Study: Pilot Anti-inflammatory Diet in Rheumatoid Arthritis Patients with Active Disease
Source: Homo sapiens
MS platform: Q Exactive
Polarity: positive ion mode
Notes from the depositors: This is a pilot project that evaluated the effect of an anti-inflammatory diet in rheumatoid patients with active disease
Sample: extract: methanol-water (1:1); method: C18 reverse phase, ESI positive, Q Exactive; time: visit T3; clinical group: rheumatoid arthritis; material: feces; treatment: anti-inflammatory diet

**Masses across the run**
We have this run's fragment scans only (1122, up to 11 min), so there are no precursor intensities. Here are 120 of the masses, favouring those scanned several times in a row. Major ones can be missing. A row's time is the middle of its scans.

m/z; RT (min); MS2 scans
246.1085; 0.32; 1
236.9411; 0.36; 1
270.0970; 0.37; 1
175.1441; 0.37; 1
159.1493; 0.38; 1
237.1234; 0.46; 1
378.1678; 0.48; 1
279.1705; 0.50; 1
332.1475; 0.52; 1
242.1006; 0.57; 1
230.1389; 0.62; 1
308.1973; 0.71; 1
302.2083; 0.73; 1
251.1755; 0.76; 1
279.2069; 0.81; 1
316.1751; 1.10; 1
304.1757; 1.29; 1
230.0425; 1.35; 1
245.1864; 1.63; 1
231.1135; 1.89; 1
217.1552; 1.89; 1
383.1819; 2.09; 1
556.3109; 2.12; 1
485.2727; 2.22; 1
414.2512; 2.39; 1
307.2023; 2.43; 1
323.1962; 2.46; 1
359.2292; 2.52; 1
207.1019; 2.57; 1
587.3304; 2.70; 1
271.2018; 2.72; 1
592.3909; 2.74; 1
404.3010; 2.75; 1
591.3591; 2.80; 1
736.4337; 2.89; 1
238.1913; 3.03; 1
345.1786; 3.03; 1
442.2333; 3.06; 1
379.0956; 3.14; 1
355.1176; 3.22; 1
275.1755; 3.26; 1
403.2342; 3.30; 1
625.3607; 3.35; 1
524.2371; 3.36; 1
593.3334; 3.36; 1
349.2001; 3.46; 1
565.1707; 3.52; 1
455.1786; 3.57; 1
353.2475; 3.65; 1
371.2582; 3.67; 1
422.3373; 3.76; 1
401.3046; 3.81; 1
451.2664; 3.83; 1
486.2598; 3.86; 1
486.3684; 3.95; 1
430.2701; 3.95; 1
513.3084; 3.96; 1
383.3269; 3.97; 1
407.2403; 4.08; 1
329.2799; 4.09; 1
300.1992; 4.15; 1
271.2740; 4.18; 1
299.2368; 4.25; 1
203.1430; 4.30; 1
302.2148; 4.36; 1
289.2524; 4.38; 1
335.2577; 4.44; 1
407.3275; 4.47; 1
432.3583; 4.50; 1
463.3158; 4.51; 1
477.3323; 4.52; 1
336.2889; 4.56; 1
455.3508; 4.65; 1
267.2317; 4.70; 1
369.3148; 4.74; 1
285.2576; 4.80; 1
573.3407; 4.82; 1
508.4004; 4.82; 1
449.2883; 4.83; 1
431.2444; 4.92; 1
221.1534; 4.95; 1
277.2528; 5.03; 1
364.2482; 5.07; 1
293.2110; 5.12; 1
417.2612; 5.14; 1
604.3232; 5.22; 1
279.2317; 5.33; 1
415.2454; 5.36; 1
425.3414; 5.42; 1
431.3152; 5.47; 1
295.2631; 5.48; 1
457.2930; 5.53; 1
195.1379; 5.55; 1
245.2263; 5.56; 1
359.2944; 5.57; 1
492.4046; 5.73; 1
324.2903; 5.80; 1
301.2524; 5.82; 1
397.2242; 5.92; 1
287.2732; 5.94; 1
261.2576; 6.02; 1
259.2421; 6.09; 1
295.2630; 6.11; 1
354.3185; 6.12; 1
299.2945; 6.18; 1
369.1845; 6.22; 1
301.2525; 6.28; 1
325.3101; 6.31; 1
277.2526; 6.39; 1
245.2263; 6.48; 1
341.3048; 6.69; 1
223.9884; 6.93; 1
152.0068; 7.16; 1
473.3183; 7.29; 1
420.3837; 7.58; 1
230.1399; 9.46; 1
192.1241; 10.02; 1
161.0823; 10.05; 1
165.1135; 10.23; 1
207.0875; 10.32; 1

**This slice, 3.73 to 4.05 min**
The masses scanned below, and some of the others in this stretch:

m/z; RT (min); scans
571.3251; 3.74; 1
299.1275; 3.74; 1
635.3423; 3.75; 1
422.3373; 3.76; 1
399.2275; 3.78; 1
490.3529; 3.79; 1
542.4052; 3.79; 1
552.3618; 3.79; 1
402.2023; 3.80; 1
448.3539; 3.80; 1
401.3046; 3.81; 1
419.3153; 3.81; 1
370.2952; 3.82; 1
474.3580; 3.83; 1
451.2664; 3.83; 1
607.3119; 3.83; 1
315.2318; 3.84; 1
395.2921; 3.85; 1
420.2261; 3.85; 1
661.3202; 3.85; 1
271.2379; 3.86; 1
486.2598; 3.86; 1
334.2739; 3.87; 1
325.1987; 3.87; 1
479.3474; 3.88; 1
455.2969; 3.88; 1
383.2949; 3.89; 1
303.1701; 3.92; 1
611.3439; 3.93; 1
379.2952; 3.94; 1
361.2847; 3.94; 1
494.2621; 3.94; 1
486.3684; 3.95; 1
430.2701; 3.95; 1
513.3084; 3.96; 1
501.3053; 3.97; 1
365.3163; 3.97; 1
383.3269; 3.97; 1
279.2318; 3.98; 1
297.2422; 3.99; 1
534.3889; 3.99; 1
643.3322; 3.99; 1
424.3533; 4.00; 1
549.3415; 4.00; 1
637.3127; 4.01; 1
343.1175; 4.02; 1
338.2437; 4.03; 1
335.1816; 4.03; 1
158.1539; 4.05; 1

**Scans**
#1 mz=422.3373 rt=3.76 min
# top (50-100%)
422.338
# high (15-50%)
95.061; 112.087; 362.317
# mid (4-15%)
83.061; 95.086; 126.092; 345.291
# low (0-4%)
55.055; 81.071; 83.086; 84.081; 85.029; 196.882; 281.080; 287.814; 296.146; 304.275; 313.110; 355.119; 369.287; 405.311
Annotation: C24H44N3O3+; most likely C24H43N3O3 as [M+H]+. No structure assigned. Confidence 0.71.
Assigned peaks: 422.338 C24H44N3O3+ (precursor) | 405.311 C24H41N2O3+ (NH3 lost) | 362.317 C22H40N3O+ (C2H4O2 lost) | 345.291 C22H37N2O+ (C2H7NO2 lost) | 304.275 C19H34N3+ (C5H10O3 lost) | 126.092 C7H12NO+ | 112.087 C5H10N3+ | 95.086 C7H11+ | 95.061 C5H7N2+ | 85.029 C4H5O2+ | 84.081 C5H10N+ | 83.086 C6H11+ | 83.061 C4H7N2+ | 81.071 C6H9+ | 55.055 C4H7+

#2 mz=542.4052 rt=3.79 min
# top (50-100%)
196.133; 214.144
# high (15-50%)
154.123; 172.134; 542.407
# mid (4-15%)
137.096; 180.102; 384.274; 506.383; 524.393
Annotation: The ion is C30H56NO7+. Confidence 0.93.
Assigned peaks: 542.407 C30H56NO7+ (precursor) | 506.383 C30H52NO5+ (2 H2O lost) | 384.274 C21H38NO5+ (C9H18O2 lost) | 214.144 C11H20NO3+ | 196.133 C11H18NO2+ | 180.102 C10H14NO2+ | 172.134 C9H18NO2+ | 154.123 C9H16NO+ | 137.096 C9H13O+

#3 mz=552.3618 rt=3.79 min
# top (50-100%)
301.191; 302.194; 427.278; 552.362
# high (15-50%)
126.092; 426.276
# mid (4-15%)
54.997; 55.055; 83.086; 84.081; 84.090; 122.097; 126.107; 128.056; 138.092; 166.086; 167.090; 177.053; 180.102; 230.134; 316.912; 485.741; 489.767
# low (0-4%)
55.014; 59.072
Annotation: Small ions: 138.092 C8H12NO+, 126.092 C7H12NO+, 122.097 C8H12N+, 84.081 C5H10N+, 83.086 C6H11+, 55.055 C4H7+. No formula scored well. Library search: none.

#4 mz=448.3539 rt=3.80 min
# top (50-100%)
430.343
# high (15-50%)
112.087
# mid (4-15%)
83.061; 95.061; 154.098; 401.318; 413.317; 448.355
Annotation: Best ion formula, uncertain: C26H46N3O3+. Confidence 0.70.
Assigned peaks: 448.355 C26H46N3O3+ (precursor) | 430.343 C26H44N3O2+ (H2O lost) | 413.317 C26H41N2O2+ (H2O + NH3 lost) | 401.318 C25H41N2O2+ (CH5NO lost) | 154.098 C7H12N3O+ | 112.087 C5H10N3+ | 95.061 C5H7N2+ | 83.061 C4H7N2+

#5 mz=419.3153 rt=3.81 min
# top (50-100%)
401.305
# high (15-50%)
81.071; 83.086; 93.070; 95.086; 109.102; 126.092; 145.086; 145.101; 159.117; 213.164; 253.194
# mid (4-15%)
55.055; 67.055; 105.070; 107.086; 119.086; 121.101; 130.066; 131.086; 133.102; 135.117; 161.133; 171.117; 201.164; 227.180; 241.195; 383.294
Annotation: The ion is C26H43O4+. Confidence 0.99.
Assigned peaks: 401.305 C26H41O3+ (H2O lost) | 383.294 C26H39O2+ (2 H2O lost) | 241.195 C18H25+ (C8H18O4 lost) | 227.180 C17H23+ (C9H20O4 lost) | 213.164 C16H21+ | 201.164 C15H21+ | 171.117 C13H15+ | 161.133 C12H17+ | 159.117 C12H15+ | 145.101 C11H13+ | 145.086 C7H13O3+ | 135.117 C10H15+ | 133.102 C10H13+ | 131.086 C10H11+ | 121.101 C9H13+ | 119.086 C9H11+ | 109.102 C8H13+ | 107.086 C8H11+ | 105.070 C8H9+ | 95.086 C7H11+ | 93.070 C7H9+ | 83.086 C6H11+ | 81.071 C6H9+ | 67.055 C5H7+ | 55.055 C4H7+

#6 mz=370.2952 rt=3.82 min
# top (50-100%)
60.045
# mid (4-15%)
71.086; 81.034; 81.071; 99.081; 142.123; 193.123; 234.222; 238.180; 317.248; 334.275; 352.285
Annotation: The ion is C21H40NO4+. Confidence 0.99.
Assigned peaks: 352.285 C21H38NO3+ (H2O lost) | 334.275 C21H36NO2+ (2 H2O lost) | 317.248 C21H33O2+ (2 H2O + NH3 lost) | 238.180 C14H24NO2+ (C7H16O2 lost) | 234.222 C16H28N+ (C5H12O4 lost) | 193.123 C12H17O2+ | 142.123 C8H16NO+ | 99.081 C6H11O+ | 81.071 C6H9+ | 81.034 C5H5O+ | 71.086 C5H11+ | 60.045 C2H6NO+

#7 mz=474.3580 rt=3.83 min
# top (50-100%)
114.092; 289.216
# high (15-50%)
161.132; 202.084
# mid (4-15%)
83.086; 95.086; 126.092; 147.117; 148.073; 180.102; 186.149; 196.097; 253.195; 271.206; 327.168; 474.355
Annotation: The ion is C29H48NO4+. Confidence 0.99. Class: Steroids and steroid derivatives.
Assigned peaks: 474.355 C29H48NO4+ (precursor) | 289.216 C19H29O2+ (C10H19NO2 lost) | 271.206 C19H27O+ | 253.195 C19H25+ | 196.097 C10H14NO3+ | 186.149 C10H20NO2+ | 180.102 C10H14NO2+ | 161.132 C12H17+ | 147.117 C11H15+ | 126.092 C7H12NO+ | 114.092 C6H12NO+ | 95.086 C7H11+ | 83.086 C6H11+

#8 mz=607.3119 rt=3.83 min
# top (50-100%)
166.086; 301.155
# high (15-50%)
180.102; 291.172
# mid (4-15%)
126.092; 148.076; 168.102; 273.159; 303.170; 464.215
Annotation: C33H43N4O7+; most likely C33H42N4O7 as [M+H]+. No structure assigned. Confidence 0.93. Class: Tetrapyrroles and derivatives.
Assigned peaks: 303.170 C17H23N2O3+ | 301.155 C17H21N2O3+ | 291.172 C16H23N2O3+ | 273.159 C16H21N2O2+ | 180.102 C10H14NO2+ | 168.102 C9H14NO2+ | 166.086 C9H12NO2+ | 148.076 C9H10NO+ | 126.092 C7H12NO+

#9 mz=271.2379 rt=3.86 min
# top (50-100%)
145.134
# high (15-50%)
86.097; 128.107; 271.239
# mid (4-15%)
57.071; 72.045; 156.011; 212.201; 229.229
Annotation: C15H31N2O2+; most likely C15H30N2O2 as [M+H]+. No structure assigned. Confidence 0.98.
Assigned peaks: 271.239 C15H31N2O2+ (precursor) | 229.229 C13H29N2O+ (C2H2O lost) | 212.201 C13H26NO+ (C2H5NO lost) | 145.134 C7H17N2O+ (C8H14O lost) | 128.107 C7H14NO+ (C8H17NO lost) | 86.097 C5H12N+ (C10H19NO2 lost) | 72.045 C3H6NO+ (C12H25NO lost) | 57.071 C4H9+
Possible structures for C15H30N2O2 [M+H]+ (probability): CCCCCCCC(=O)NCCCCCNC(C)=O (in silico) (22%) | other (78%)

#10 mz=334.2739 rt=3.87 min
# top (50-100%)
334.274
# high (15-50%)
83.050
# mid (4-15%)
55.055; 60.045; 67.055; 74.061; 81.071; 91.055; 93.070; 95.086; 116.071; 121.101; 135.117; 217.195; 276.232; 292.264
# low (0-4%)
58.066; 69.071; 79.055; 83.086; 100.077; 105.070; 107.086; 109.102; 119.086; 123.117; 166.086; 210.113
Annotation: The ion is C21H36NO2+. Confidence 0.96.
Assigned peaks: 334.274 C21H36NO2+ (precursor) | 292.264 C19H34NO+ (C2H2O lost) | 276.232 C18H30NO+ (C3H6O lost) | 217.195 C16H25+ (C5H11NO2 lost) | 166.086 C9H12NO2+ (C12H24 lost) | 135.117 C10H15+ (C11H21NO2 lost) | 123.117 C9H15+ | 121.101 C9H13+ | 119.086 C9H11+ | 116.071 C5H10NO2+ | 109.102 C8H13+ | 107.086 C8H11+ | 105.070 C8H9+ | 100.077 C5H10NO+ | 95.086 C7H11+ | 93.070 C7H9+ | 91.055 C7H7+ | 83.086 C6H11+ | 83.050 C5H7O+ | 81.071 C6H9+ | 79.055 C6H7+ | 74.061 C3H8NO+ | 69.071 C5H9+ | 67.055 C5H7+ | 60.045 C2H6NO+ | 58.066 C3H8N+ | 55.055 C4H7+

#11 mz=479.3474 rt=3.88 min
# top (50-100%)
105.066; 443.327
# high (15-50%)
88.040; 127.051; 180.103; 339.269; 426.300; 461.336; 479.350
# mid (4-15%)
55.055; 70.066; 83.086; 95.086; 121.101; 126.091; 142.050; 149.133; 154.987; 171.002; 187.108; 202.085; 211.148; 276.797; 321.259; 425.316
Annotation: C27H47N2O5+; most likely C27H46N2O5 as [M+H]+. No structure assigned. Confidence 0.78. Class: Steroids and steroid derivatives.
Assigned peaks: 479.350 C27H47N2O5+ (precursor) | 461.336 C27H45N2O4+ (H2O lost) | 443.327 C27H43N2O3+ (2 H2O lost) | 426.300 C27H40NO3+ (2 H2O + NH3 lost) | 425.316 C27H41N2O2+ (3 H2O lost) | 339.269 C24H35O+ | 321.259 C24H33+ | 211.148 C16H19+ | 187.108 C8H15N2O3+ | 180.103 C10H14NO2+ | 149.133 C11H17+ | 142.050 C6H8NO3+ | 127.051 C5H7N2O2+ | 126.091 C7H12NO+ | 121.101 C9H13+ | 105.066 C3H9N2O2+ | 95.086 C7H11+ | 88.040 C3H6NO2+ | 83.086 C6H11+ | 70.066 C4H8N+ | 55.055 C4H7+

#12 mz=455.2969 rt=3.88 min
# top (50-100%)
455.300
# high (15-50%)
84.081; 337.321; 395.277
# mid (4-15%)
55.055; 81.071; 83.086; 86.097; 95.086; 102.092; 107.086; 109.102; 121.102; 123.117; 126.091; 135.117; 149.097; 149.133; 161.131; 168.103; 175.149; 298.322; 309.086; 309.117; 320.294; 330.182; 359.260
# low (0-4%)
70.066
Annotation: Mass differences fit C2H4O2 to 395.277. Small ions: 168.103 C9H14NO2+, 149.133 C11H17+, 149.097 C10H13O+, 135.117 C10H15+, 126.091 C7H12NO+, 123.117 C9H15+, 121.102 C9H13+, 109.102 C8H13+, 107.086 C8H11+, 102.092 C5H12NO+, 95.086 C7H11+, 86.097 C5H12N+, 84.081 C5H10N+, 83.086 C6H11+, 81.071 C6H9+, 70.066 C4H8N+, 55.055 C4H7+. No formula scored well. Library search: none.

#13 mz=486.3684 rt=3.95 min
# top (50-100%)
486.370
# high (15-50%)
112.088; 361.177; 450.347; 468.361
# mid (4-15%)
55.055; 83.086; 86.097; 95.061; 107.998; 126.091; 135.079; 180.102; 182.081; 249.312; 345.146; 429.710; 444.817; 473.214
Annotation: C29H48N3O3+; most likely C29H47N3O3 as [M+H]+. No structure assigned. Confidence 0.71.
Assigned peaks: 486.370 C29H48N3O3+ (precursor) | 468.361 C29H46N3O2+ (H2O lost) | 450.347 C29H44N3O+ (2 H2O lost) | 182.081 C9H12NO3+ | 180.102 C10H14NO2+ | 135.079 C7H9N3+• | 126.091 C7H12NO+ | 112.088 C5H10N3+ | 95.061 C5H7N2+ | 86.097 C5H12N+ | 83.086 C6H11+ | 55.055 C4H7+

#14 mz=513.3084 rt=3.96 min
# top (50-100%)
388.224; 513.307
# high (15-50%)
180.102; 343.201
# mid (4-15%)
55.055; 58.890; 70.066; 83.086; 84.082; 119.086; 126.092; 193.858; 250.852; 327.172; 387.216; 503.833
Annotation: The ion is C28H41N4O5+. Confidence 0.91.
Assigned peaks: 513.307 C28H41N4O5+ (precursor) | 388.224 C21H30N3O4+ (C7H11NO lost) | 327.172 C19H23N2O3+ (C9H18N2O2 lost) | 180.102 C10H14NO2+ | 126.092 C7H12NO+ | 119.086 C9H11+ | 84.082 C5H10N+ | 83.086 C6H11+ | 70.066 C4H8N+ | 55.055 C4H7+

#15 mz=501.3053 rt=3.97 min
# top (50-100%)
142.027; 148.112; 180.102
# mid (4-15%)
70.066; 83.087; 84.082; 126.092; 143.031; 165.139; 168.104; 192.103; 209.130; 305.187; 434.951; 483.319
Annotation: Small ions: 165.139 C10H17N2+, 148.112 C10H14N+, 84.082 C5H10N+. No formula scored well. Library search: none.

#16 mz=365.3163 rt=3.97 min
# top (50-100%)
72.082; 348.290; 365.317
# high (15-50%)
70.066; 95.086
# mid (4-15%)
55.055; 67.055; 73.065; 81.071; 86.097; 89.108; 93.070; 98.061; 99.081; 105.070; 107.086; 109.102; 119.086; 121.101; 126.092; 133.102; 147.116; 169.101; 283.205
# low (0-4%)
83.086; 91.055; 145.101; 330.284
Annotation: The ion is C22H41N2O2+. Confidence 0.99.
Assigned peaks: 365.317 C22H41N2O2+ (precursor) | 348.290 C22H38NO2+ (NH3 lost) | 169.101 C13H13+ | 147.116 C11H15+ | 145.101 C11H13+ | 133.102 C10H13+ | 126.092 C7H12NO+ | 121.101 C9H13+ | 119.086 C9H11+ | 109.102 C8H13+ | 107.086 C8H11+ | 105.070 C8H9+ | 99.081 C6H11O+ | 98.061 C5H8NO+ | 95.086 C7H11+ | 93.070 C7H9+ | 91.055 C7H7+ | 89.108 C4H13N2+ | 86.097 C5H12N+ | 83.086 C6H11+ | 81.071 C6H9+ | 73.065 C4H9O+ | 72.082 C4H10N+ | 70.066 C4H8N+ | 67.055 C5H7+ | 55.055 C4H7+

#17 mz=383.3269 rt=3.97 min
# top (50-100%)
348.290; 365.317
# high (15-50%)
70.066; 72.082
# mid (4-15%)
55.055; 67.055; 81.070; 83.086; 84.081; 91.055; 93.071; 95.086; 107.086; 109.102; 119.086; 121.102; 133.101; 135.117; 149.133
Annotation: C22H43N2O3+; most likely C22H42N2O3 as [M+H]+. No structure assigned. Confidence 0.97.
Assigned peaks: 365.317 C22H41N2O2+ (H2O lost) | 348.290 C22H38NO2+ (H2O + NH3 lost) | 149.133 C11H17+ | 135.117 C10H15+ | 133.101 C10H13+ | 121.102 C9H13+ | 119.086 C9H11+ | 109.102 C8H13+ | 107.086 C8H11+ | 95.086 C7H11+ | 93.071 C7H9+ | 91.055 C7H7+ | 84.081 C5H10N+ | 83.086 C6H11+ | 81.070 C6H9+ | 72.082 C4H10N+ | 70.066 C4H8N+ | 67.055 C5H7+ | 55.055 C4H7+

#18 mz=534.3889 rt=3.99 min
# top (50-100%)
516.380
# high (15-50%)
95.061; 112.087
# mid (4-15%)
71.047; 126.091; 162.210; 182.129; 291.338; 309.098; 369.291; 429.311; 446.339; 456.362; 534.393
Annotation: Mass differences fit H2O to 516.380. Tentative formulas, best first: C30H52N3O5+, score 0.53. Top candidate: [M+H]+ of C30H51N3O5. If C30H52N3O5+: assigned product ions: 516.380 C30H50N3O4+, 446.339 C26H44N3O3+, 429.311 C26H41N2O3+, 369.291 C24H37N2O+, 182.129 C9H16N3O+, 126.091 C7H12NO+, 112.087 C5H10N3+, 95.061 C5H7N2+. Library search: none.

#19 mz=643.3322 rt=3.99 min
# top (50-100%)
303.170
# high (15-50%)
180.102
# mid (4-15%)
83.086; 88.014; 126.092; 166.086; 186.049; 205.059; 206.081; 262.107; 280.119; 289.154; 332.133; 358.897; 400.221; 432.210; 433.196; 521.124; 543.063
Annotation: Best ion formula, uncertain: C33H47N4O9+. This scan alone may not settle the call. Confidence 0.71.
Assigned peaks: 433.196 C22H29N2O7+ | 303.170 C17H23N2O3+ | 280.119 C14H18NO5+ | 262.107 C14H16NO4+ | 206.081 C11H12NO3+ | 180.102 C10H14NO2+ | 126.092 C7H12NO+ | 83.086 C6H11+

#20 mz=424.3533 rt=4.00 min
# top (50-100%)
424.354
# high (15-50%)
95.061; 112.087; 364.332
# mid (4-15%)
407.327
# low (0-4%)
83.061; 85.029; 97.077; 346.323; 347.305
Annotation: C24H46N3O3+; most likely C24H45N3O3 as [M+H]+. No structure assigned. Confidence 0.70.
Assigned peaks: 424.354 C24H46N3O3+ (precursor) | 407.327 C24H43N2O3+ (NH3 lost) | 364.332 C22H42N3O+ (C2H4O2 lost) | 347.305 C22H39N2O+ (C2H7NO2 lost) | 346.323 C22H40N3+ (C2H6O3 lost) | 112.087 C5H10N3+ | 97.077 C5H9N2+ | 95.061 C5H7N2+ | 85.029 C4H5O2+ | 83.061 C4H7N2+

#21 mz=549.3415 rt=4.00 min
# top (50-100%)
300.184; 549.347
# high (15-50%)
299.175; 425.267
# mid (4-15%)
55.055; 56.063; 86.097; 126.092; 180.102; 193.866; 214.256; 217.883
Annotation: Small ions: 126.092 C7H12NO+, 86.097 C5H12N+, 55.055 C4H7+. No formula scored well. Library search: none.

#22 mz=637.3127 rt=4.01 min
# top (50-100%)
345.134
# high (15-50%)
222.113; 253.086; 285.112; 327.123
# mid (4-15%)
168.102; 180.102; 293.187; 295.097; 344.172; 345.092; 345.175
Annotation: Tentative formulas, best first: C35H45N2O9+, score 0.19. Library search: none.

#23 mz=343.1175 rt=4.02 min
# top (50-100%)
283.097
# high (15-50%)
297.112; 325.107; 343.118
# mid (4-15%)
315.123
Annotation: The ion is C19H19O6+. Confidence 1.00.
Assigned peaks: 343.118 C19H19O6+ (precursor) | 325.107 C19H17O5+ (H2O lost) | 315.123 C18H19O5+ (CO lost) | 297.112 C18H17O4+ (CH2O2 lost) | 283.097 C17H15O4+ (C2H4O2 lost)

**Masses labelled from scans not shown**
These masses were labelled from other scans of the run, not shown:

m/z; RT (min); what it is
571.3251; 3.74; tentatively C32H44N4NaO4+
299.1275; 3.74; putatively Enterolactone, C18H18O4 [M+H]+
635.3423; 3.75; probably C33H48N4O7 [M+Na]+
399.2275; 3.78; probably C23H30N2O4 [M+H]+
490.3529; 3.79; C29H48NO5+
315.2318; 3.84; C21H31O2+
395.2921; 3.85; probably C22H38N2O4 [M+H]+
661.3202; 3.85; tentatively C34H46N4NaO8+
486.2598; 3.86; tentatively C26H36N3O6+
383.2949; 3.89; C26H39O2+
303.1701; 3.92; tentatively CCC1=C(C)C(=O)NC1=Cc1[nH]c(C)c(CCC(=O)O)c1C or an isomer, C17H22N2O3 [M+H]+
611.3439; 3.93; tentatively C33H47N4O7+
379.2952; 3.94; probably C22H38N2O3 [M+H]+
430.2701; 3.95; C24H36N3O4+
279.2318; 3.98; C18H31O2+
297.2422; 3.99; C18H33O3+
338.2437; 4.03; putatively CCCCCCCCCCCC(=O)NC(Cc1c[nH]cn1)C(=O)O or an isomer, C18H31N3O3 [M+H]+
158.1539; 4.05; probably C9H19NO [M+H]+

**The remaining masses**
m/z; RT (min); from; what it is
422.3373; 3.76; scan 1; probably C24H43N3O3 [M+H]+
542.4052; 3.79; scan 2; C30H56NO7+
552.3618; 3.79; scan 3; not assigned
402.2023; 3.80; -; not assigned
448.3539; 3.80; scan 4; tentatively C26H46N3O3+
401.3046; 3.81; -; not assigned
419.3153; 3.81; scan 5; C26H43O4+
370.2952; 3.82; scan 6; C21H40NO4+
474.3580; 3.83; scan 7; C29H48NO4+
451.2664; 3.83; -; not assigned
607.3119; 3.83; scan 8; probably C33H42N4O7 [M+H]+
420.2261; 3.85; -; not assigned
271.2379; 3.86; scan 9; probably C15H30N2O2 [M+H]+
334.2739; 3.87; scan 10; C21H36NO2+
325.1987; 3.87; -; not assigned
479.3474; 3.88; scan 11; probably C27H46N2O5 [M+H]+
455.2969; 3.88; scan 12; not assigned
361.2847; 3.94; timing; probably [M+H-H2O]+ of the molecule that gives 379.2952 (C22H38N2O3)
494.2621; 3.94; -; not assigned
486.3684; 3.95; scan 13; probably C29H47N3O3 [M+H]+
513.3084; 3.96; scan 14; C28H41N4O5+
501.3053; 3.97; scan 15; not assigned
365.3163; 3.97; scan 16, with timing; probably [M+H-H2O]+ of the molecule that gives 383.3269 (C22H42N2O3)
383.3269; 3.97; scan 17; probably C22H42N2O3 [M+H]+
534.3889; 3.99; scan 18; not assigned
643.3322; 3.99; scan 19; tentatively C33H47N4O9+
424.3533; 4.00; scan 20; probably C24H45N3O3 [M+H]+
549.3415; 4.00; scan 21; not assigned
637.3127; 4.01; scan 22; not assigned
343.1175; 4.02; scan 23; C19H19O6+
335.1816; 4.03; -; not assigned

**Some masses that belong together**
- At 3.94 min, 2 masses probably come from one molecule, C22H38N2O3: 379.2952 [M+H]+ and 361.2847 [M+H-H2O]+.
- At 3.97 min, 2 masses probably come from one molecule, C22H42N2O3: 383.3269 [M+H]+ and 365.3163 [M+H-H2O]+.